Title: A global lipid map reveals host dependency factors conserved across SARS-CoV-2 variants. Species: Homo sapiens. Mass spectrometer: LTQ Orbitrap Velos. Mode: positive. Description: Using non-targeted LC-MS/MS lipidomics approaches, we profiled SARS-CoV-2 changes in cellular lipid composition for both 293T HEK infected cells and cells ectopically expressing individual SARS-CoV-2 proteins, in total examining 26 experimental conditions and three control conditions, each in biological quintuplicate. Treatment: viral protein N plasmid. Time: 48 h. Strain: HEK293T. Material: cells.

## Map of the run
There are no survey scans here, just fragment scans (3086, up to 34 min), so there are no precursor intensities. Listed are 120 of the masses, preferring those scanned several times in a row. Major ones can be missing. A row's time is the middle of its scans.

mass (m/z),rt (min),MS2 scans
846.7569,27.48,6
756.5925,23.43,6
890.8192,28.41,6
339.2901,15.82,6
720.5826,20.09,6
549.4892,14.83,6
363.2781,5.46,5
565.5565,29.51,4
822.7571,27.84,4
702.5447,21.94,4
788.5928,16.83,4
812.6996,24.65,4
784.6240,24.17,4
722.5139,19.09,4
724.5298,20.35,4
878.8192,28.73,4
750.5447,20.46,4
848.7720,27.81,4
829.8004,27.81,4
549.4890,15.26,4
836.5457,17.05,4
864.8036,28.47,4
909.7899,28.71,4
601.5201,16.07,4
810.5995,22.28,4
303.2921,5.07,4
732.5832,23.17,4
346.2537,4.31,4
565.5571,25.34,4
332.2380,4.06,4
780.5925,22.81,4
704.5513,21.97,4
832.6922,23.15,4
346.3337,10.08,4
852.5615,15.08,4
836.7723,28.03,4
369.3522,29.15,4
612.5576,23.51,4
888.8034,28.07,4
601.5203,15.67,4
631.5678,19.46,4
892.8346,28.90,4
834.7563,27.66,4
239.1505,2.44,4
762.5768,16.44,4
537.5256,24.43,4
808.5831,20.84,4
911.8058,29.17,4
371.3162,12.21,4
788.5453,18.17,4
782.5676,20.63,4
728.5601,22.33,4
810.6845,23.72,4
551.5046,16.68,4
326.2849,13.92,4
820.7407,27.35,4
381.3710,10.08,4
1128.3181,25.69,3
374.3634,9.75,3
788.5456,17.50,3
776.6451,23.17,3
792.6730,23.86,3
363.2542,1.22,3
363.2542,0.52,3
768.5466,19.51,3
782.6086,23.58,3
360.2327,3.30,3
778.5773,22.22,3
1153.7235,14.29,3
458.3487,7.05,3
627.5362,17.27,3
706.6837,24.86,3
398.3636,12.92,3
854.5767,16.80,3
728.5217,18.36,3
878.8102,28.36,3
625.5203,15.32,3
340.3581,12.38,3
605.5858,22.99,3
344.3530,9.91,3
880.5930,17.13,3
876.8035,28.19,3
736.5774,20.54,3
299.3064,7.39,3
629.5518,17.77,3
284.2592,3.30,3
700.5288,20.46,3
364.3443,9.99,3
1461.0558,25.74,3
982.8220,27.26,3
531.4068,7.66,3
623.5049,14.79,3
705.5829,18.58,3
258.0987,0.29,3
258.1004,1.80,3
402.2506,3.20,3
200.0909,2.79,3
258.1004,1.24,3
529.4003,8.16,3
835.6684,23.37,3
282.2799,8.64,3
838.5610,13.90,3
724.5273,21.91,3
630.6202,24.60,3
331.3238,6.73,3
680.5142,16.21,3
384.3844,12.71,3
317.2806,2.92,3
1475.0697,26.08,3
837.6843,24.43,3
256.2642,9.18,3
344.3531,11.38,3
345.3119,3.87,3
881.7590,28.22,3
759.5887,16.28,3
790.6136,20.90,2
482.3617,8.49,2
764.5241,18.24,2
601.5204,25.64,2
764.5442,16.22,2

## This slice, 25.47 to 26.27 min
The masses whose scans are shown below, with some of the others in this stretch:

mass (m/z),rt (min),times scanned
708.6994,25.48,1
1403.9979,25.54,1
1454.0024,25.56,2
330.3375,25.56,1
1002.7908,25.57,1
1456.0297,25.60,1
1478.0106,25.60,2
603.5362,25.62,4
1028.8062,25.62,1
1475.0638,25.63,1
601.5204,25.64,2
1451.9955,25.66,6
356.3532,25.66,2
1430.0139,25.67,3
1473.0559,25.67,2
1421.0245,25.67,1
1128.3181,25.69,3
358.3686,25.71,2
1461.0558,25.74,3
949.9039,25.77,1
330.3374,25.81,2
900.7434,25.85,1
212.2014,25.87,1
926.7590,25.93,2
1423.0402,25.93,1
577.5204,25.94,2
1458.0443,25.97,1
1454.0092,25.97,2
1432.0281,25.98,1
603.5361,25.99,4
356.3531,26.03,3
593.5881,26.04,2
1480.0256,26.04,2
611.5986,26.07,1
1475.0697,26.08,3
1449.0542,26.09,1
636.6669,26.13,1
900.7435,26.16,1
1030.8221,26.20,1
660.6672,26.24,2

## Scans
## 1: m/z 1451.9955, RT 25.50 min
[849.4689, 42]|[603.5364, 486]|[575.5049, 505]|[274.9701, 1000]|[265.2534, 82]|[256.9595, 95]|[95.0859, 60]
Ion C79H146NaO17P2+, likely [M+Na]+ of C79H146O17P2; structure open.
Peaks:
95.0859 C7H11+
256.9595 C3H8NaO8P2+
265.2534 C18H33O+
274.9701 C3H10NaO9P2+

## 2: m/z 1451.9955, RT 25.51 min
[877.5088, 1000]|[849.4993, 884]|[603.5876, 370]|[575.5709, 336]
Ion formula probably C79H146NaO17P2+. This scan alone may not settle the call. Much of the strong signal is not assigned to this ion.

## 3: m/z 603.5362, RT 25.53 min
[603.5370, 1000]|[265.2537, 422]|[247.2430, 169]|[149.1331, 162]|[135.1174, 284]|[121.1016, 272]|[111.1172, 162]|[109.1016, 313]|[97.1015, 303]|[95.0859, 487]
Ion formula C39H71O4+; adduct and structure open.
Peaks:
95.0859 C7H11+
97.1015 C7H13+
109.1016 C8H13+
111.1172 C8H15+
121.1016 C9H13+
135.1174 C10H15+
149.1331 C11H17+
247.2430 C18H31+
265.2537 C18H33O+
603.5370 C39H71O4+ (precursor)

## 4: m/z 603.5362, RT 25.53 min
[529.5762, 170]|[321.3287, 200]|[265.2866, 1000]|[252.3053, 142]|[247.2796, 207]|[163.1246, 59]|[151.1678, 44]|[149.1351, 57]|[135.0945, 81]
Ion formula probably C39H71O4+.

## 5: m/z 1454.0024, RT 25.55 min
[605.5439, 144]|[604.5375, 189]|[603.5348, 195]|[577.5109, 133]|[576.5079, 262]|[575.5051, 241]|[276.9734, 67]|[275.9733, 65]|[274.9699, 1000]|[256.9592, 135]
Ion formula probably C79H146NaO17P2+. What was isolated is the M+2 isotope of that ion.

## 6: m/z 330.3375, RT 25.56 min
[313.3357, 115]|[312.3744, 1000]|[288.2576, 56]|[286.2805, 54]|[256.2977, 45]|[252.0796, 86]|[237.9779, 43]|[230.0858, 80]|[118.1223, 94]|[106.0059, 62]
Ion formula probably C20H44NO2+. Much of the strong signal is not assigned to this ion.

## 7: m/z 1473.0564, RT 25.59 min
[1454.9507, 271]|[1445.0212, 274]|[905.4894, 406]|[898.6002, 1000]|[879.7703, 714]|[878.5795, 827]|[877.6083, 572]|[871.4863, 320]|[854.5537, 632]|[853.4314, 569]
Ion formula probably C81H152NO17P2+. Much of the strong signal is not assigned to this ion.

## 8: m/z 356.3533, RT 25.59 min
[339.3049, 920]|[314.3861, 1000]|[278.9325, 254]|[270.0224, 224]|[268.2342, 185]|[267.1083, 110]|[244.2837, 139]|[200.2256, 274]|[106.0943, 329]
Ion formula probably C22H46NO2+. Much of the strong signal is not assigned to this ion.

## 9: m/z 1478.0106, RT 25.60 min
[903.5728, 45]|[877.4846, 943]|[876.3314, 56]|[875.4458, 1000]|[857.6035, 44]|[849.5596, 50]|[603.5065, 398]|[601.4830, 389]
Ion formula probably C81H148NaO17P2+. This scan alone may not settle the call. Much of the strong signal is not assigned to this ion.

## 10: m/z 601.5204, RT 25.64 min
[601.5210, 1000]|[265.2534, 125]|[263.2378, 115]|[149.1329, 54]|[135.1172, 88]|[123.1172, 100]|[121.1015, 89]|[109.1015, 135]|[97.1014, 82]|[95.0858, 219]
Ion formula probably C39H69O4+.
Peaks:
95.0858 C7H11+
97.1014 C7H13+
109.1015 C8H13+
121.1015 C9H13+
123.1172 C9H15+
135.1172 C10H15+
149.1329 C11H17+
263.2378 C18H31O+
265.2534 C18H33O+
601.5210 C39H69O4+ (precursor)

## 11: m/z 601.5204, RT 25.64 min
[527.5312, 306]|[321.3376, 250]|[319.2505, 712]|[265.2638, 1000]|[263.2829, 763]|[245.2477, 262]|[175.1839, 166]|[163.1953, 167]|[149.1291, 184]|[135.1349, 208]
Ion formula probably C39H69O4+. This scan alone may not settle the call. Much of the strong signal is not assigned to this ion.

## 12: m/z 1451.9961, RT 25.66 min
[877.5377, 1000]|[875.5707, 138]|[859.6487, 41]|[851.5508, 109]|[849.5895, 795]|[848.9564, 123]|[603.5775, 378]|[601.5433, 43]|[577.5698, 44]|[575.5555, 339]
Ion formula probably C79H146NaO17P2+. This scan alone may not settle the call. Much of the strong signal is not assigned to this ion.

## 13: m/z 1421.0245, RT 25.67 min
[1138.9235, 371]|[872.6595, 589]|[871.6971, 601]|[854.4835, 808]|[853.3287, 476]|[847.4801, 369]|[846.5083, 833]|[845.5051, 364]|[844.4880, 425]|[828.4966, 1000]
Ion formula probably C77H148NO17P2+. Much of the strong signal is not assigned to this ion.

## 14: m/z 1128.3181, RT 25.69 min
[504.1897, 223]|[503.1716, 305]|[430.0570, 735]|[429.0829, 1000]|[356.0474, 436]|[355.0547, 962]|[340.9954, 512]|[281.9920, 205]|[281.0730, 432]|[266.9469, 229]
Likely siloxane background ion. This scan alone may not settle the call.

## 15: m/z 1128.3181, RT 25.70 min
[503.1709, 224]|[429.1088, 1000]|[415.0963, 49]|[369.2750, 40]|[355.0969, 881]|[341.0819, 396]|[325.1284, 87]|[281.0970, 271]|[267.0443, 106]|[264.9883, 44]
Likely siloxane background ion. This scan alone may not settle the call.

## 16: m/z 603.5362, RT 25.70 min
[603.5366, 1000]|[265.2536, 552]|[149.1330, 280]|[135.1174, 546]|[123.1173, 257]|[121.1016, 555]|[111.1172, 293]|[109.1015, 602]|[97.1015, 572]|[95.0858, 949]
Ion formula C39H71O4+; adduct and structure open.
Peaks:
95.0858 C7H11+
97.1015 C7H13+
109.1015 C8H13+
111.1172 C8H15+
121.1016 C9H13+
123.1173 C9H15+
135.1174 C10H15+
149.1330 C11H17+
265.2536 C18H33O+
603.5366 C39H71O4+ (precursor)

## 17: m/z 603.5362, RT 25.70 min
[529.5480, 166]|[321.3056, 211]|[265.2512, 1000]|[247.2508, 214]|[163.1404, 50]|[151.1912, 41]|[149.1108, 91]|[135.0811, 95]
Ion formula probably C39H71O4+.

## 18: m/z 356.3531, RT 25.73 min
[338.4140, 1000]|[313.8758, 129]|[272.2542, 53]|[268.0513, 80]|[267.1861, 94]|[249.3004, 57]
Ion formula C22H46NO2+; adduct and structure open. This scan alone may not settle the call. Much of the strong signal is not assigned to this ion.

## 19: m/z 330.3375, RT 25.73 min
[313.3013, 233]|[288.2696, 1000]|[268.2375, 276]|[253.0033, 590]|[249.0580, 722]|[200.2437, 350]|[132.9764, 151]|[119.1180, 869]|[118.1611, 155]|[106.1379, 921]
Ion C20H44NO2+, likely [M+NH4]+ of C20H40O2; structure open. Much of the strong signal is not assigned to this ion.

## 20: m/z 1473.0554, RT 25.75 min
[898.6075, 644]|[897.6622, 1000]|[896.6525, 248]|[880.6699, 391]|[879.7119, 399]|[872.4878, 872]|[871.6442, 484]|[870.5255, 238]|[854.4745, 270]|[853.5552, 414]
Ion formula probably C81H152NO17P2+. Much of the strong signal is not assigned to this ion.

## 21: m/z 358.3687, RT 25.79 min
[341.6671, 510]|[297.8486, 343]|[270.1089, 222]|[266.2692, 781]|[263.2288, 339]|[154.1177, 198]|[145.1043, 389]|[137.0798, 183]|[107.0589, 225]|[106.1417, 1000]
Ion formula probably C22H48NO2+. Much of the strong signal is not assigned to this ion.

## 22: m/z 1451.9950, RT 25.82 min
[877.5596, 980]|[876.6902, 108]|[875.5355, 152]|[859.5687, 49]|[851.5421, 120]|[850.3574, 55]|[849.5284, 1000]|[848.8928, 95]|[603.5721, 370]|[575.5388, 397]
Ion formula probably C79H146NaO17P2+. This scan alone may not settle the call. Much of the strong signal is not assigned to this ion.

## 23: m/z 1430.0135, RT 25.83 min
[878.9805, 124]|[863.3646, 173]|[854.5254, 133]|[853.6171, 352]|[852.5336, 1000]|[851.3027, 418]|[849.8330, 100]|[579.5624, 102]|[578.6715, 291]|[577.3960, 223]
This mass peaks at the same time as that of scan 1, and the two masses fit one molecule, C79H146O17P2, as [M+Na]+ there and [M+H]+ here. The ion is then C79H147O17P2+.

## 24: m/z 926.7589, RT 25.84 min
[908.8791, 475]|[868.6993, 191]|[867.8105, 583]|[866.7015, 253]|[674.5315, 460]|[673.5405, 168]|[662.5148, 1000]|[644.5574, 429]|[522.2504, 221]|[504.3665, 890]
Ion formula probably C54H105NO8P+. Another ion of the same compound would help confirm this.

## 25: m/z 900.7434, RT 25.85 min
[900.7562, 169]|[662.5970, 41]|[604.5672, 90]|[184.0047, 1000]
Ion formula probably C52H103NO8P+. This scan alone may not settle the call.

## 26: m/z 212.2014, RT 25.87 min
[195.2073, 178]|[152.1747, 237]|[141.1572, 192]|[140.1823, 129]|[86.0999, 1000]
Ion formula probably C13H26NO+. Much of the strong signal is not assigned to this ion.

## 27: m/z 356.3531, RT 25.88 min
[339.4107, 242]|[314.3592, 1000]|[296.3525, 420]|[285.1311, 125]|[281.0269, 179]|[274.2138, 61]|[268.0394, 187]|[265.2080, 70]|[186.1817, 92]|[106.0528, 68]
Ion formula probably C22H46NO2+. Much of the strong signal is not assigned to this ion.

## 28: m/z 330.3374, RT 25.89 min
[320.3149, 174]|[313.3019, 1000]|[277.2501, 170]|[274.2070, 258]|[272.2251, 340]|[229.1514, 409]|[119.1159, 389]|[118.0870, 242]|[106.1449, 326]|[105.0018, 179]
Ion formula probably C20H44NO2+. Much of the strong signal is not assigned to this ion.

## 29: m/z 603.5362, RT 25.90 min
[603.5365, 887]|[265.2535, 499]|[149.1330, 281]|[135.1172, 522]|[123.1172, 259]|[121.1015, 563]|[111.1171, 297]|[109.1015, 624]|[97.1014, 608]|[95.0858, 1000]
Ion C39H71O4+, likely [M+H-H2O]+ of C39H72O5; structure open.
Peaks:
95.0858 C7H11+
97.1014 C7H13+
109.1015 C8H13+
111.1171 C8H15+
121.1015 C9H13+
123.1172 C9H15+
135.1172 C10H15+
149.1330 C11H17+
265.2535 C18H33O+
603.5365 C39H71O4+ (precursor)

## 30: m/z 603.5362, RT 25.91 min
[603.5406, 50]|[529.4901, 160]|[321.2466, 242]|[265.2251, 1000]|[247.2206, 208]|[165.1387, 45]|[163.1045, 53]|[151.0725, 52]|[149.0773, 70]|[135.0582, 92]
Ion formula probably C39H71O4+. This scan alone may not settle the call. Much of the strong signal is not assigned to this ion.

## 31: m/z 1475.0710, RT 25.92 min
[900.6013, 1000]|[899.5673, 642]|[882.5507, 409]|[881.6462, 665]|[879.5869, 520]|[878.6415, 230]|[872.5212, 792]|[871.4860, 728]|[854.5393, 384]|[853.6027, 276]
Ion formula probably C81H154NO17P2+. Much of the strong signal is not assigned to this ion.

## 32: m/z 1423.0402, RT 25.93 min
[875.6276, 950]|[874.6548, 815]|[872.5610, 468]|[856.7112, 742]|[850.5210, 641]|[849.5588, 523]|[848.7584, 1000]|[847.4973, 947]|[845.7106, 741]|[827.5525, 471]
Ion formula probably C77H150NO17P2+. Much of the strong signal is not assigned to this ion.

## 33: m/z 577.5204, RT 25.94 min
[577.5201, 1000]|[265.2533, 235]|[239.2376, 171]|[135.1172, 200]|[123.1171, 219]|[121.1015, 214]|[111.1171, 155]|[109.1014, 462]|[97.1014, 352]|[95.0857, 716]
Ion formula C37H69O4+; adduct and structure open. Class: Glycerolipids.
Peaks:
95.0857 C7H11+
97.1014 C7H13+
109.1014 C8H13+
111.1171 C8H15+
121.1015 C9H13+
123.1171 C9H15+
135.1172 C10H15+
239.2376 C16H31O+
265.2533 C18H33O+
577.5201 C37H69O4+ (precursor)

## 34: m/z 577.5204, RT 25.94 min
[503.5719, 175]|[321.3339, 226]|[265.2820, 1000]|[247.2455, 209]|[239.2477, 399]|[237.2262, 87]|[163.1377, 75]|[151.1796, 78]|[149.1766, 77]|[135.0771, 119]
Ion formula C37H69O4+; adduct and structure open. This scan alone may not settle the call. Much of the strong signal is not assigned to this ion.

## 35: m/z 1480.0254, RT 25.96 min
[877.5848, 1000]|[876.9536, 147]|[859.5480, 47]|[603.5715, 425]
Ion formula probably C81H150NaO17P2+. This scan alone may not settle the call. Much of the strong signal is not assigned to this ion.

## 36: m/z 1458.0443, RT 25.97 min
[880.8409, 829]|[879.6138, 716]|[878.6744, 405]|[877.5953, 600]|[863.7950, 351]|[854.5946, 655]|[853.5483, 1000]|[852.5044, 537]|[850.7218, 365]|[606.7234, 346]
Ion formula probably C81H151O17P2+. Another ion of the same compound would help confirm this. Much of the strong signal is not assigned to this ion.

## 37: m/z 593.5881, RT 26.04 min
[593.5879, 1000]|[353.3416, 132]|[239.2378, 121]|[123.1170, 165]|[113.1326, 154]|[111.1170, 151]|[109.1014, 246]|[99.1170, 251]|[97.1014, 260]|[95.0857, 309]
Ion formula probably C39H77O3+. Another ion of the same compound would help confirm this.
Peaks:
95.0857 C7H11+
97.1014 C7H13+
99.1170 C7H15+
109.1014 C8H13+
111.1170 C8H15+
113.1326 C8H17+
123.1170 C9H15+
239.2378 C16H31O+
353.3416 C23H45O2+
593.5879 C39H77O3+ (precursor)

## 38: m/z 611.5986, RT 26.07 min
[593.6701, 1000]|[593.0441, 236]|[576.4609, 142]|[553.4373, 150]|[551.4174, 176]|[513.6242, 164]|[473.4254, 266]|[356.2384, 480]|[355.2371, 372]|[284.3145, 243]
Ion formula C39H79O4+; adduct and structure open. This scan alone may not settle the call. Much of the strong signal is not assigned to this ion.

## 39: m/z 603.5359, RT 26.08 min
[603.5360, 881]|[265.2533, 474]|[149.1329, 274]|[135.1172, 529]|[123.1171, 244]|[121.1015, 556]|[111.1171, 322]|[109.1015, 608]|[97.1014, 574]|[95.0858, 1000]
Ion formula C39H71O4+; adduct and structure open.
Peaks:
95.0858 C7H11+
97.1014 C7H13+
109.1015 C8H13+
111.1171 C8H15+
121.1015 C9H13+
123.1171 C9H15+
135.1172 C10H15+
149.1329 C11H17+
265.2533 C18H33O+
603.5360 C39H71O4+ (precursor)

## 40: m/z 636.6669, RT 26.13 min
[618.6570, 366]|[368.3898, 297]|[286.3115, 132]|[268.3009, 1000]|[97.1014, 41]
[M+H]+ of C42H85NO2; a weak lead is N-[(2S,3R)-3-hydroxyoctadecan-2-yl]tetracosanamide, CCCCCCCCCCCCCCCCCCCCCCCC(=O)NC(C)C(O)CCCCCCCCCCCCCCC or something close to it.
Peaks:
97.1014 C7H13+
268.3009 C18H38N+
286.3115 C18H40NO+
368.3898 C24H50NO+
618.6570 C42H84NO+ (H2O lost)

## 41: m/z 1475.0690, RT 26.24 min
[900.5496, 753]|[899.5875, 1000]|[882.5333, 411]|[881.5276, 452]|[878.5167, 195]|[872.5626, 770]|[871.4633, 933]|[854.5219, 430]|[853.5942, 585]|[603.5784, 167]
Ion formula probably C81H154NO17P2+. This scan alone may not settle the call. Much of the strong signal is not assigned to this ion.

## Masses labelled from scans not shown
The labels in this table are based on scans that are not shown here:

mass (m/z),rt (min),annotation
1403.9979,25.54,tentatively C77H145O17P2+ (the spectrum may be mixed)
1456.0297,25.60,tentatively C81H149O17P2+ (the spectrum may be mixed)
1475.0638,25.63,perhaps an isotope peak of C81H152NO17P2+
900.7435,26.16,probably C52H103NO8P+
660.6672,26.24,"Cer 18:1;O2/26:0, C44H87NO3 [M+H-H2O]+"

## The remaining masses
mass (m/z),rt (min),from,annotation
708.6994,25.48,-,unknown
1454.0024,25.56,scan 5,perhaps an isotope peak of C79H146NaO17P2+
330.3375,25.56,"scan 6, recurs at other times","tentatively C20H44NO2+ (the spectrum may be mixed) (perhaps background, or a peak's tail)"
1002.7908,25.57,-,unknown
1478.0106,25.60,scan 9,tentatively C81H148NaO17P2+ (the spectrum may be mixed)
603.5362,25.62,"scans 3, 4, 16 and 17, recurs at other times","C39H71O4+ (perhaps background, or a peak's tail)"
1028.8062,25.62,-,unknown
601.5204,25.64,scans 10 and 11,tentatively C39H69O4+
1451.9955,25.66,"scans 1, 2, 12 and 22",probably C79H146O17P2 [M+Na]+
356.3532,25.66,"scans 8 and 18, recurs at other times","tentatively C22H46NO2+ (the spectrum may be mixed) (perhaps background, or a peak's tail)"
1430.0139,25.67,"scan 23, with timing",probably [M+H]+ of the molecule that gives 1451.9955 (C79H146O17P2)
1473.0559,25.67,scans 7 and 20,tentatively C81H152NO17P2+ (the spectrum may be mixed)
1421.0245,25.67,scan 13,tentatively C77H148NO17P2+ (the spectrum may be mixed)
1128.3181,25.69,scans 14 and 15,probably a siloxane background ion
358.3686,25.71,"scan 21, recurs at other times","tentatively C22H48NO2+ (the spectrum may be mixed) (perhaps background, or a peak's tail)"
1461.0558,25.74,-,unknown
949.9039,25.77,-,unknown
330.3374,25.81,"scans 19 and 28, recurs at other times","probably C20H40O2 [M+NH4]+ (the spectrum may be mixed) (perhaps background, or a peak's tail)"
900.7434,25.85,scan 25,tentatively C52H103NO8P+
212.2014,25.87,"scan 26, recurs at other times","tentatively C13H26NO+ (the spectrum may be mixed) (perhaps background, or a peak's tail)"
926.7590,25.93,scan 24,tentatively C54H105NO8P+
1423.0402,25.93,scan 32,tentatively C77H150NO17P2+ (the spectrum may be mixed)
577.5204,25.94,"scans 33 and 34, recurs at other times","C37H69O4+ (perhaps background, or a peak's tail)"
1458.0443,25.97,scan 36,tentatively C81H151O17P2+ (the spectrum may be mixed)
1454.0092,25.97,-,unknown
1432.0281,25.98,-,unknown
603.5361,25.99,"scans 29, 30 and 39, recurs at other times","probably C39H72O5 [M+H-H2O]+ (perhaps background, or a peak's tail)"
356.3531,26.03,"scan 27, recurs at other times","tentatively C22H46NO2+ (the spectrum may be mixed) (perhaps background, or a peak's tail)"
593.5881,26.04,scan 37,tentatively C39H77O3+
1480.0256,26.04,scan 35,tentatively C81H150NaO17P2+ (the spectrum may be mixed)
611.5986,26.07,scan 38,probably C39H79O4+ (the spectrum may be mixed)
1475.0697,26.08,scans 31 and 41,tentatively C81H154NO17P2+ (the spectrum may be mixed)
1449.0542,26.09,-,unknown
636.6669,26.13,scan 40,"tentatively N-[(2S,3R)-3-hydroxyoctadecan-2-yl]tetracosanamide or an isomer, C42H85NO2 [M+H]+"
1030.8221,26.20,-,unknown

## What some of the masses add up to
- At 25.66 min, 2 masses probably come from one molecule, C79H146O17P2: 1451.9955 [M+Na]+ and 1430.0139 [M+H]+.